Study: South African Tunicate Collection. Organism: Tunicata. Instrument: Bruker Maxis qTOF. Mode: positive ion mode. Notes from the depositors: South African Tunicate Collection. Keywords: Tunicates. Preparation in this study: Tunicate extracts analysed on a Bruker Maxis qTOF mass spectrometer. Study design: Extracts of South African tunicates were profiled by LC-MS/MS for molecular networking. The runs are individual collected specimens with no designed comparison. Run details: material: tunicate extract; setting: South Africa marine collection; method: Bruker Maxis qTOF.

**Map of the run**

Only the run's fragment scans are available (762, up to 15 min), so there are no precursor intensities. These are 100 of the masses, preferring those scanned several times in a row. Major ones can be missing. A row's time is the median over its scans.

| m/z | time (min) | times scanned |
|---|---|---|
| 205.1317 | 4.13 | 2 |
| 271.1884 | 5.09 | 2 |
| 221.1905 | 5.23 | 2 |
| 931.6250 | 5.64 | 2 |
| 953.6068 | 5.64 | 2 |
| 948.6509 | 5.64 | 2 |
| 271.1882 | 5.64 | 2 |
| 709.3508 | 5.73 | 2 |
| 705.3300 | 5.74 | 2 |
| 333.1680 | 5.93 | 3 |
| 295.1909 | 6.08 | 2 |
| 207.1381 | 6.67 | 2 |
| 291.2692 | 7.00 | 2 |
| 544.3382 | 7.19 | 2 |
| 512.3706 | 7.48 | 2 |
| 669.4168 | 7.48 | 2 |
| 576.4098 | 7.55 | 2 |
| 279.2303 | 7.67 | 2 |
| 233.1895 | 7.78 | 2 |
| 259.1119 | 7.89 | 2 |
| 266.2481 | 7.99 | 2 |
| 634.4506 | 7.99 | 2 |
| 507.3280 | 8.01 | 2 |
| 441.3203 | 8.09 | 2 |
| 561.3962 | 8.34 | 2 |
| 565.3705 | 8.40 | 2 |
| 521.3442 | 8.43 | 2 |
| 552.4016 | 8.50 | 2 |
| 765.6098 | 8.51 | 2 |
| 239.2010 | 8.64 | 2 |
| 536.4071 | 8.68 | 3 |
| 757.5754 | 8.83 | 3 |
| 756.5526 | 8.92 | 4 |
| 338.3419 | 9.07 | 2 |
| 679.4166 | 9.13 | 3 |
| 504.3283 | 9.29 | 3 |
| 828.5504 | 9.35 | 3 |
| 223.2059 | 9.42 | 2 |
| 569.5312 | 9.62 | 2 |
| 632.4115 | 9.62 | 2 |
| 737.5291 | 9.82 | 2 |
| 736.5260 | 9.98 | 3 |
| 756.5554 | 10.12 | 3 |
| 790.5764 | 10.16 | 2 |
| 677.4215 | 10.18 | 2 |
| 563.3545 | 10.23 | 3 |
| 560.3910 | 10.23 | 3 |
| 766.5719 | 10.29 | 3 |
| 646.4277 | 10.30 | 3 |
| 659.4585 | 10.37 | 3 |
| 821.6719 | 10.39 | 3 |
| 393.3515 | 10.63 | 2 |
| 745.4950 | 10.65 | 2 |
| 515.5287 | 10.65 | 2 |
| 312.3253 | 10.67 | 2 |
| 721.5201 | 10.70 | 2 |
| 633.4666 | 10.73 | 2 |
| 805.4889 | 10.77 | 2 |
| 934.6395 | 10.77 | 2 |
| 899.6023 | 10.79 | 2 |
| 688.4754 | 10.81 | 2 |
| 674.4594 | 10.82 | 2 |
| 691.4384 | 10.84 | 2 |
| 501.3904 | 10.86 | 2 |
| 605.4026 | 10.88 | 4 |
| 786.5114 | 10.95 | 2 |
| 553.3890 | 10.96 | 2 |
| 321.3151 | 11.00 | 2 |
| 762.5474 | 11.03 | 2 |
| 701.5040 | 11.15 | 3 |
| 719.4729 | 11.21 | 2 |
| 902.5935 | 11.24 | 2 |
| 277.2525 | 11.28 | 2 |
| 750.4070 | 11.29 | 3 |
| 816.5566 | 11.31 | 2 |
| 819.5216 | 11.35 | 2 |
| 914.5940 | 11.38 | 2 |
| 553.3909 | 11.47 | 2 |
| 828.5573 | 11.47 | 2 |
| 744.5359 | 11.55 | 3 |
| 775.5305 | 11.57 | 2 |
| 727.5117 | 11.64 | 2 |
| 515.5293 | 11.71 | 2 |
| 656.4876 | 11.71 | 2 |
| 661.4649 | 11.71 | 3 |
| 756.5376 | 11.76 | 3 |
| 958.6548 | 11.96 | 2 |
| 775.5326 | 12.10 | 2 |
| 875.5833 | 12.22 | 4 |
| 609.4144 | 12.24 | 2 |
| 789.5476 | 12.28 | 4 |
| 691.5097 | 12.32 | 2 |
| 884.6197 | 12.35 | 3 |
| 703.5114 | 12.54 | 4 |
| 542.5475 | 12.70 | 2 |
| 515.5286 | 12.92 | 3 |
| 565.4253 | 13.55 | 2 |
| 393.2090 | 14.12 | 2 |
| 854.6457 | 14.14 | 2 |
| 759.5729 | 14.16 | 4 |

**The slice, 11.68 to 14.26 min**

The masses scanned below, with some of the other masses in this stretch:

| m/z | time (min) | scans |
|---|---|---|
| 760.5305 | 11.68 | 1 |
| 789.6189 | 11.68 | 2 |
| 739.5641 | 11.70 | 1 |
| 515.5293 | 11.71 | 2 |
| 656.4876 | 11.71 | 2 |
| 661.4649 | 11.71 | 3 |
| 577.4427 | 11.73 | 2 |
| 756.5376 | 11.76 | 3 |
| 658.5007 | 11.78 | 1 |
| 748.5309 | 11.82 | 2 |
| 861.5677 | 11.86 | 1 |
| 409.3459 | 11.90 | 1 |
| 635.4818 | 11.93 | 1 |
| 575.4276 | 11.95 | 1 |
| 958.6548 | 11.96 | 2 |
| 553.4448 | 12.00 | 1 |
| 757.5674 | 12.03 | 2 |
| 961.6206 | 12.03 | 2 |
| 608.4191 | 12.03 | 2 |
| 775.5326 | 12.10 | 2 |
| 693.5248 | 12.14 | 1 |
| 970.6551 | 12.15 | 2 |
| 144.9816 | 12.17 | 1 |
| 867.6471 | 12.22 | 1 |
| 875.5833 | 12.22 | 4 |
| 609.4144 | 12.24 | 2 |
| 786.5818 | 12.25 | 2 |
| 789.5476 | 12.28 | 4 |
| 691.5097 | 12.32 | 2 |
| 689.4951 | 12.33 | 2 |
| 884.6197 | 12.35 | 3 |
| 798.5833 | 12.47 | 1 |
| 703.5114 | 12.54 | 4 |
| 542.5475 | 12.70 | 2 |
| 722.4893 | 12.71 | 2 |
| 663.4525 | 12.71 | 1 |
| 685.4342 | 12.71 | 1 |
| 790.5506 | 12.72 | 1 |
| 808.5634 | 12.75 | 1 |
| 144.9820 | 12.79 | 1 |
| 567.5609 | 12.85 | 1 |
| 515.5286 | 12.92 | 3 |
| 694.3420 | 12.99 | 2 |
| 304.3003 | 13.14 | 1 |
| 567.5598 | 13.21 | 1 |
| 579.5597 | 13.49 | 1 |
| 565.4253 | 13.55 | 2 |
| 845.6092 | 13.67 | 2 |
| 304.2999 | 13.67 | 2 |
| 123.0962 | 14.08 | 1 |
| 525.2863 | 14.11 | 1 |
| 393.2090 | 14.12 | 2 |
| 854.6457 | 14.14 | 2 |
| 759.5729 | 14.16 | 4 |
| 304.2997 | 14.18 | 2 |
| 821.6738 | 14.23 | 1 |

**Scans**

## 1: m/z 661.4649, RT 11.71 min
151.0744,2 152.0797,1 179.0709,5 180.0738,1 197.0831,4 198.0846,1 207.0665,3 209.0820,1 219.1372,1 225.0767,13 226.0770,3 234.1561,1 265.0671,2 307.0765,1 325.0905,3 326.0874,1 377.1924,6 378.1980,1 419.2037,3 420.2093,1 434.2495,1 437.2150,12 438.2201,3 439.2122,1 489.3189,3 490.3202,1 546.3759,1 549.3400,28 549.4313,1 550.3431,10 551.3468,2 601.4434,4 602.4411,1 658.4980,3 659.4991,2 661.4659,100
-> Ion formula probably C37H66NaO8+. Estimated probability 0.57.
Peak formulas, by exact mass: 179.0709: C10H11O3+ | 207.0665: C11H11O4+ | 225.0767: C11H13O5+ | 377.1924: C19H30NaO6+ | 419.2037: C21H32NaO7+ | 437.2150: C21H34NaO8+ | 489.3189: C27H46NaO6+ | 549.3400: C29H50NaO8+ | 601.4434: C35H62NaO6+ | 661.4659: precursor

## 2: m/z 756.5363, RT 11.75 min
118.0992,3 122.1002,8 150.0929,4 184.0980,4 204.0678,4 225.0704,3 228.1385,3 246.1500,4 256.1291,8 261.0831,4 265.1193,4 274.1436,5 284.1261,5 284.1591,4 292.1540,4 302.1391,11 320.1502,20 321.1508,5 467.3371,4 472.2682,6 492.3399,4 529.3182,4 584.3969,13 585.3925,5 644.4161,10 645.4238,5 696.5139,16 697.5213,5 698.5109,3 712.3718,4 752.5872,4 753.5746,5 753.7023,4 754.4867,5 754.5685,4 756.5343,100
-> Mass differences fit C2H4O2 to 696.5139. By mass alone: 150.0929 C9H12NO+.

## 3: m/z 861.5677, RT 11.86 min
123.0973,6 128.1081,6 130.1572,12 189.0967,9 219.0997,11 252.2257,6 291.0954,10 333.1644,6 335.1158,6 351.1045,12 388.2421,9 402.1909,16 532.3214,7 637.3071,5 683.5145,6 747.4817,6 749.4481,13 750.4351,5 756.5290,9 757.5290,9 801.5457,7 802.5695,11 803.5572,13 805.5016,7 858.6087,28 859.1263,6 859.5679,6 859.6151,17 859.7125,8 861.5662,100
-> Mass differences fit C2H4O2 to 801.5457. By mass alone: 128.1081 C7H14NO+.

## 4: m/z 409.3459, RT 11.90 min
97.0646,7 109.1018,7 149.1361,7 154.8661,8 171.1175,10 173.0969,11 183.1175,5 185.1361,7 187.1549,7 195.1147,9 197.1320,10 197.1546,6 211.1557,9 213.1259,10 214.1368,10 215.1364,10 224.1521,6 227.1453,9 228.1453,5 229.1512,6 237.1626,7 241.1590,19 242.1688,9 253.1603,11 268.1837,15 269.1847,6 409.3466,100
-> Ion formula probably C29H45O+. Estimated probability 0.83. Likely class: Steroids and steroid derivatives.
Chance of each structure for C29H44O [M+H]+: CC(C)CCCC(C)C1CC=C2C3=CC=C4C(C)(C)C(=O)CCC4(C)C3CCC21C 0.04 | COC1C=C2C=CC3=C4CCC(C(C)C=CC(C)C(C)C)C4(C)CCC3C2(C)CC1 0.04 | CCC(CCC(C)C1CCC2C3=C(CCC21C)C1(C)CCC(=O)C=C1C=C3)C(C)C 0.04 | CCC(CCC(C)C1CCC2=C3C=CC4=CC(=O)CCC4(C)C3CCC21C)C(C)C 0.04 | something else 0.84
Peak formulas, by exact mass: 97.0646: C6H9O+ | 109.1018: C8H13+ | 171.1175: C13H15+ | 173.0969: C12H13O+ | 183.1175: C14H15+ | 197.1320: C15H17+ | 227.1453: C16H19O+ | 237.1626: C18H21+ | 241.1590: C17H21O+ | 253.1603: C18H21O+ | 409.3466: precursor

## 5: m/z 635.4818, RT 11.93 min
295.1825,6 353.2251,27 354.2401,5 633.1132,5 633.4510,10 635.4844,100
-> Ion formula probably C36H68NaO7+. A better scan would help confirm this.

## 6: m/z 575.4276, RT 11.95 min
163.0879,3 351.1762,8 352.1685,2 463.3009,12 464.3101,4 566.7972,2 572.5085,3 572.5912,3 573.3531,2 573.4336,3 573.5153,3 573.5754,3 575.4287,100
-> Ion formula probably C33H60NaO6+. A better scan would help confirm this. Estimated probability 0.71.
Peak formulas, by exact mass: 351.1762: C17H28NaO6+ | 463.3009: C25H44NaO6+ | 575.4287: precursor

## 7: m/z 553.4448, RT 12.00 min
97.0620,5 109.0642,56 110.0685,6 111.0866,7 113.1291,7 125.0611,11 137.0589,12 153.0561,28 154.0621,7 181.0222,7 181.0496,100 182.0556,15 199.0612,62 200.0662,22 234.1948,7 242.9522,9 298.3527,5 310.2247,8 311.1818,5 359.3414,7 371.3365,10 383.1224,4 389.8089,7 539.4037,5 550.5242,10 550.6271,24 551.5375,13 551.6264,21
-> Ion formula probably C33H61O6+. Another ion of the same compound would help confirm this. Estimated probability 0.69.
Peak formulas, by exact mass: 109.0642: C7H9O+ | 125.0611: C7H9O2+ | 137.0589: C8H9O2+ | 153.0561: C8H9O3+ | 181.0496: C9H9O4+ | 199.0612: C9H11O5+

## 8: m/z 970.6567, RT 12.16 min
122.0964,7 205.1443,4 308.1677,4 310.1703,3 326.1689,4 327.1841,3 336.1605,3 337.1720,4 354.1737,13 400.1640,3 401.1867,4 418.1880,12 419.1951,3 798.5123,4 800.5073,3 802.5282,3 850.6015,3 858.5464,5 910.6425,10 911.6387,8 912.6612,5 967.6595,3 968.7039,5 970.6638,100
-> Mass differences fit C2H4O2 to 910.6425. By mass alone: 122.0964 C8H12N+.

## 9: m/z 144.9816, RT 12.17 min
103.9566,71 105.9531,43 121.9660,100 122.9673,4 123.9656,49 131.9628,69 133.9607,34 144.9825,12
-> Likely inorganic or metal-containing ion. Estimated probability 0.80.

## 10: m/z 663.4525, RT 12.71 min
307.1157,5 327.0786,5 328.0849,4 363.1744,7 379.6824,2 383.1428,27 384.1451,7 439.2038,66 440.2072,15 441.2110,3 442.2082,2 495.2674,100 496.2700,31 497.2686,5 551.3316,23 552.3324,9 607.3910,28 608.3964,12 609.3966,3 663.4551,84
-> [M+H]+, C42H63O4P, CC(C)(C)c1ccc(OP(=O)(Oc2ccc(C(C)(C)C)cc2C(C)(C)C)Oc2ccc(C(C)(C)C)cc2C(C)(C)C)c(C(C)(C)C)c1, Tris(2,4-di-tert-butylphenyl)phosphate [level 2]. (Organic acids and derivatives > Organic phosphoric acids and derivatives).
Peak formulas, by exact mass: 383.1428: C22H24O4P+ | 439.2038: C26H32O4P+ | 495.2674: C30H40O4P+ | 551.3316: C34H48O4P+ | 607.3910: C38H56O4P+ | 663.4551: precursor

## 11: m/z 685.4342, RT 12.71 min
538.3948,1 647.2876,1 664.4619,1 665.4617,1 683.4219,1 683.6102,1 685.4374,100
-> Comes out with scan 10, and together they fit one molecule, C42H63O4P, as [M+H]+ there and [M+Na]+ here. So this ion is probably C42H63NaO4P+.

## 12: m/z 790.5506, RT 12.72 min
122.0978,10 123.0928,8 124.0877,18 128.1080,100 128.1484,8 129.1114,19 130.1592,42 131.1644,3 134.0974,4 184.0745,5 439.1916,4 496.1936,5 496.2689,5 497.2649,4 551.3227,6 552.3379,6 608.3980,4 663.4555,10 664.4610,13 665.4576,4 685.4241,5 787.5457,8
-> By mass alone: 130.1592 C8H20N+, 128.1080 C7H14NO+, 123.0928 C7H11N2+, 122.0978 C8H12N+.

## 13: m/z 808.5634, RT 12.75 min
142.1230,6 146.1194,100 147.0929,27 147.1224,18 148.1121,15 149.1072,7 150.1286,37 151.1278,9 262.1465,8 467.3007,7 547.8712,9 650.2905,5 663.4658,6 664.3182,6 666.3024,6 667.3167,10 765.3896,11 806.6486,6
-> By mass alone: 150.1286 C10H16N+, 148.1121 C10H14N+.

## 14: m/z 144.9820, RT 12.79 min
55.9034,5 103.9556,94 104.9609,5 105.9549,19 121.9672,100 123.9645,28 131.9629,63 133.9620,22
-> Likely inorganic or metal-containing ion. Estimated probability 0.80.

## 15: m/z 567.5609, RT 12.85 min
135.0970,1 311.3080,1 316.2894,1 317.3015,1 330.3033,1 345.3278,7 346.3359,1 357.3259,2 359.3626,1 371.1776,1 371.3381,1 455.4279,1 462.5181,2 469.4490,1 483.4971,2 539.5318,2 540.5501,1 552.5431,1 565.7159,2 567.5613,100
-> Mass differences fit HCN to 540.5501, C2H4 to 539.5318. Ranked ion formulas (unconfirmed): C39H71N2+ 0.40.

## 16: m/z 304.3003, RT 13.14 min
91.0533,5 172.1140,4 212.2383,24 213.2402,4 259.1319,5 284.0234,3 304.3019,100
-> Benzododecinium, CCCCCCCCCCCC[N+](C)(C)Cc1ccccc1 or a close isomer (C21H38N, [M]+). Estimated probability 0.92. Likely class: Benzene and substituted derivatives.
Peak formulas, by exact mass: 91.0533: C7H7+ | 212.2383: C14H30N+ | 304.3019: precursor

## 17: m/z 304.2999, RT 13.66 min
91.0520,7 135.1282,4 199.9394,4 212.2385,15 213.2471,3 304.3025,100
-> The ion is C21H38N+. Estimated probability 1.00. Likely class: Benzene and substituted derivatives.
Peak formulas, by exact mass: 212.2385: C14H30N+ | 304.3025: precursor

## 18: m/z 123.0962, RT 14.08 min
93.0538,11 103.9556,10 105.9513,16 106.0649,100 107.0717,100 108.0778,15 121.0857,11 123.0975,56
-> No confident match or formula.

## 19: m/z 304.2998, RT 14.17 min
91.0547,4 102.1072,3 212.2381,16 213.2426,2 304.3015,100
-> Benzododecinium, CCCCCCCCCCCC[N+](C)(C)Cc1ccccc1 or a close isomer (C21H38N, [M]+). Estimated probability 0.96. Likely class: Benzene and substituted derivatives.
Peak formulas, by exact mass: 91.0547: C7H7+ | 212.2381: C14H30N+ | 304.3015: precursor

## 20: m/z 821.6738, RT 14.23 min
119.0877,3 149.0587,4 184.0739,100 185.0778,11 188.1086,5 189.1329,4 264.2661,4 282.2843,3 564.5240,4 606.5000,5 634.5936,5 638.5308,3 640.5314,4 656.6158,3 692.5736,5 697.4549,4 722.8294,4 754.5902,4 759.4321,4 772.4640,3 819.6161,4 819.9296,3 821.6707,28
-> Ion formula probably C45H94N2O8P+. Estimated probability 0.85. Likely class: Glycerophospholipids.
Peak formulas, by exact mass: 149.0587: C9H9O2+ | 184.0739: C5H15NO4P+ | 188.1086: C12H14NO+ | 634.5936: C37H81NO4P+ | 640.5314: C34H75NO7P+ | 692.5736: C42H79NO4P+ | 821.6707: precursor

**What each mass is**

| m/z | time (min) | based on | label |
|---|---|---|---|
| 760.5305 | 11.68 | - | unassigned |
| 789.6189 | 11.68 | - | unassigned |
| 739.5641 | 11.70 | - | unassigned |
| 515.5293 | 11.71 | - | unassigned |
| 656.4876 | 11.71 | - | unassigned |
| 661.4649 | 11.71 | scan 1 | tentatively C37H66NaO8+ |
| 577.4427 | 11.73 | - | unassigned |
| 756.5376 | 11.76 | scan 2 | unassigned |
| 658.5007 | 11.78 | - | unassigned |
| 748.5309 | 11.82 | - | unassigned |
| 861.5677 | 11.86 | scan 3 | unassigned |
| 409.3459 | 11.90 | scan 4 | tentatively C29H45O+ |
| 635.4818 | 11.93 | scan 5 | tentatively C36H68NaO7+ |
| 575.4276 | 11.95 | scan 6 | tentatively C33H60NaO6+ |
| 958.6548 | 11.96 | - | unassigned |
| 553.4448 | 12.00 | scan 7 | tentatively C33H61O6+ |
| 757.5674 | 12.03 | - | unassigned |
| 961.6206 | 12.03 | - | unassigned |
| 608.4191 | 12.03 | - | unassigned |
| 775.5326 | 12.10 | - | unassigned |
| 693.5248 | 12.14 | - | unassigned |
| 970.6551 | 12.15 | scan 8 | unassigned |
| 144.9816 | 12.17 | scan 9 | probably an inorganic or metal-containing ion |
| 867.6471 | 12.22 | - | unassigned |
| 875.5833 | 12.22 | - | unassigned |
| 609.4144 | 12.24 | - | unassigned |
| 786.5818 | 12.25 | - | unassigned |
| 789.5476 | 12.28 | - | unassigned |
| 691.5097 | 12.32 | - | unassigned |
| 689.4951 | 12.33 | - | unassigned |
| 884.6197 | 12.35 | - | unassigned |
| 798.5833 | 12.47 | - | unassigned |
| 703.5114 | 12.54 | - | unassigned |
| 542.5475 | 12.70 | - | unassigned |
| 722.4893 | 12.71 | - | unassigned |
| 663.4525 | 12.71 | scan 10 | putatively Tris(2,4-di-tert-butylphenyl)phosphate, C42H63O4P [M+H]+, usually a lab contaminant |
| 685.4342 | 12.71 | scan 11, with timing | probably [M+Na]+ of the molecule that gives 663.4525 (putatively Tris(2,4-di-tert-butylphenyl)phosphate), usually a lab contaminant |
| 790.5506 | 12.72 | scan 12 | unassigned |
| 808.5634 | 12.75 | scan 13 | unassigned |
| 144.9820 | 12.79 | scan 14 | probably an inorganic or metal-containing ion |
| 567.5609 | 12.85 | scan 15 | unassigned |
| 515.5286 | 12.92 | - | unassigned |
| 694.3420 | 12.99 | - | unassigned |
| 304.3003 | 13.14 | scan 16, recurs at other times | Benzododecinium or an isomer, C21H38N [M]+, usually a lab contaminant (perhaps background, or a peak's tail) |
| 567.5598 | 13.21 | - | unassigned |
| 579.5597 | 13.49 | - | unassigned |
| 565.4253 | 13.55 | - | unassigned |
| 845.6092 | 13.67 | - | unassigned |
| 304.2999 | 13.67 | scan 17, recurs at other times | C21H38N+ (perhaps background, or a peak's tail) |
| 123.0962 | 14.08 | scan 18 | unassigned |
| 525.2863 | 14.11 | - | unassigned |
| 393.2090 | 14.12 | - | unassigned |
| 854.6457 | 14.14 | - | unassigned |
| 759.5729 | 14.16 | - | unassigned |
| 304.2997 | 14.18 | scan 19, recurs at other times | Benzododecinium or an isomer, C21H38N [M]+, usually a lab contaminant (perhaps background, or a peak's tail) |
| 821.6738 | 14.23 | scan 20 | tentatively C45H94N2O8P+ |

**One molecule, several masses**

- At 12.71 min, 2 masses probably come from one molecule, putatively Tris(2,4-di-tert-butylphenyl)phosphate (C42H63O4P), usually a lab contaminant: 663.4525 [M+H]+ and 685.4342 [M+Na]+.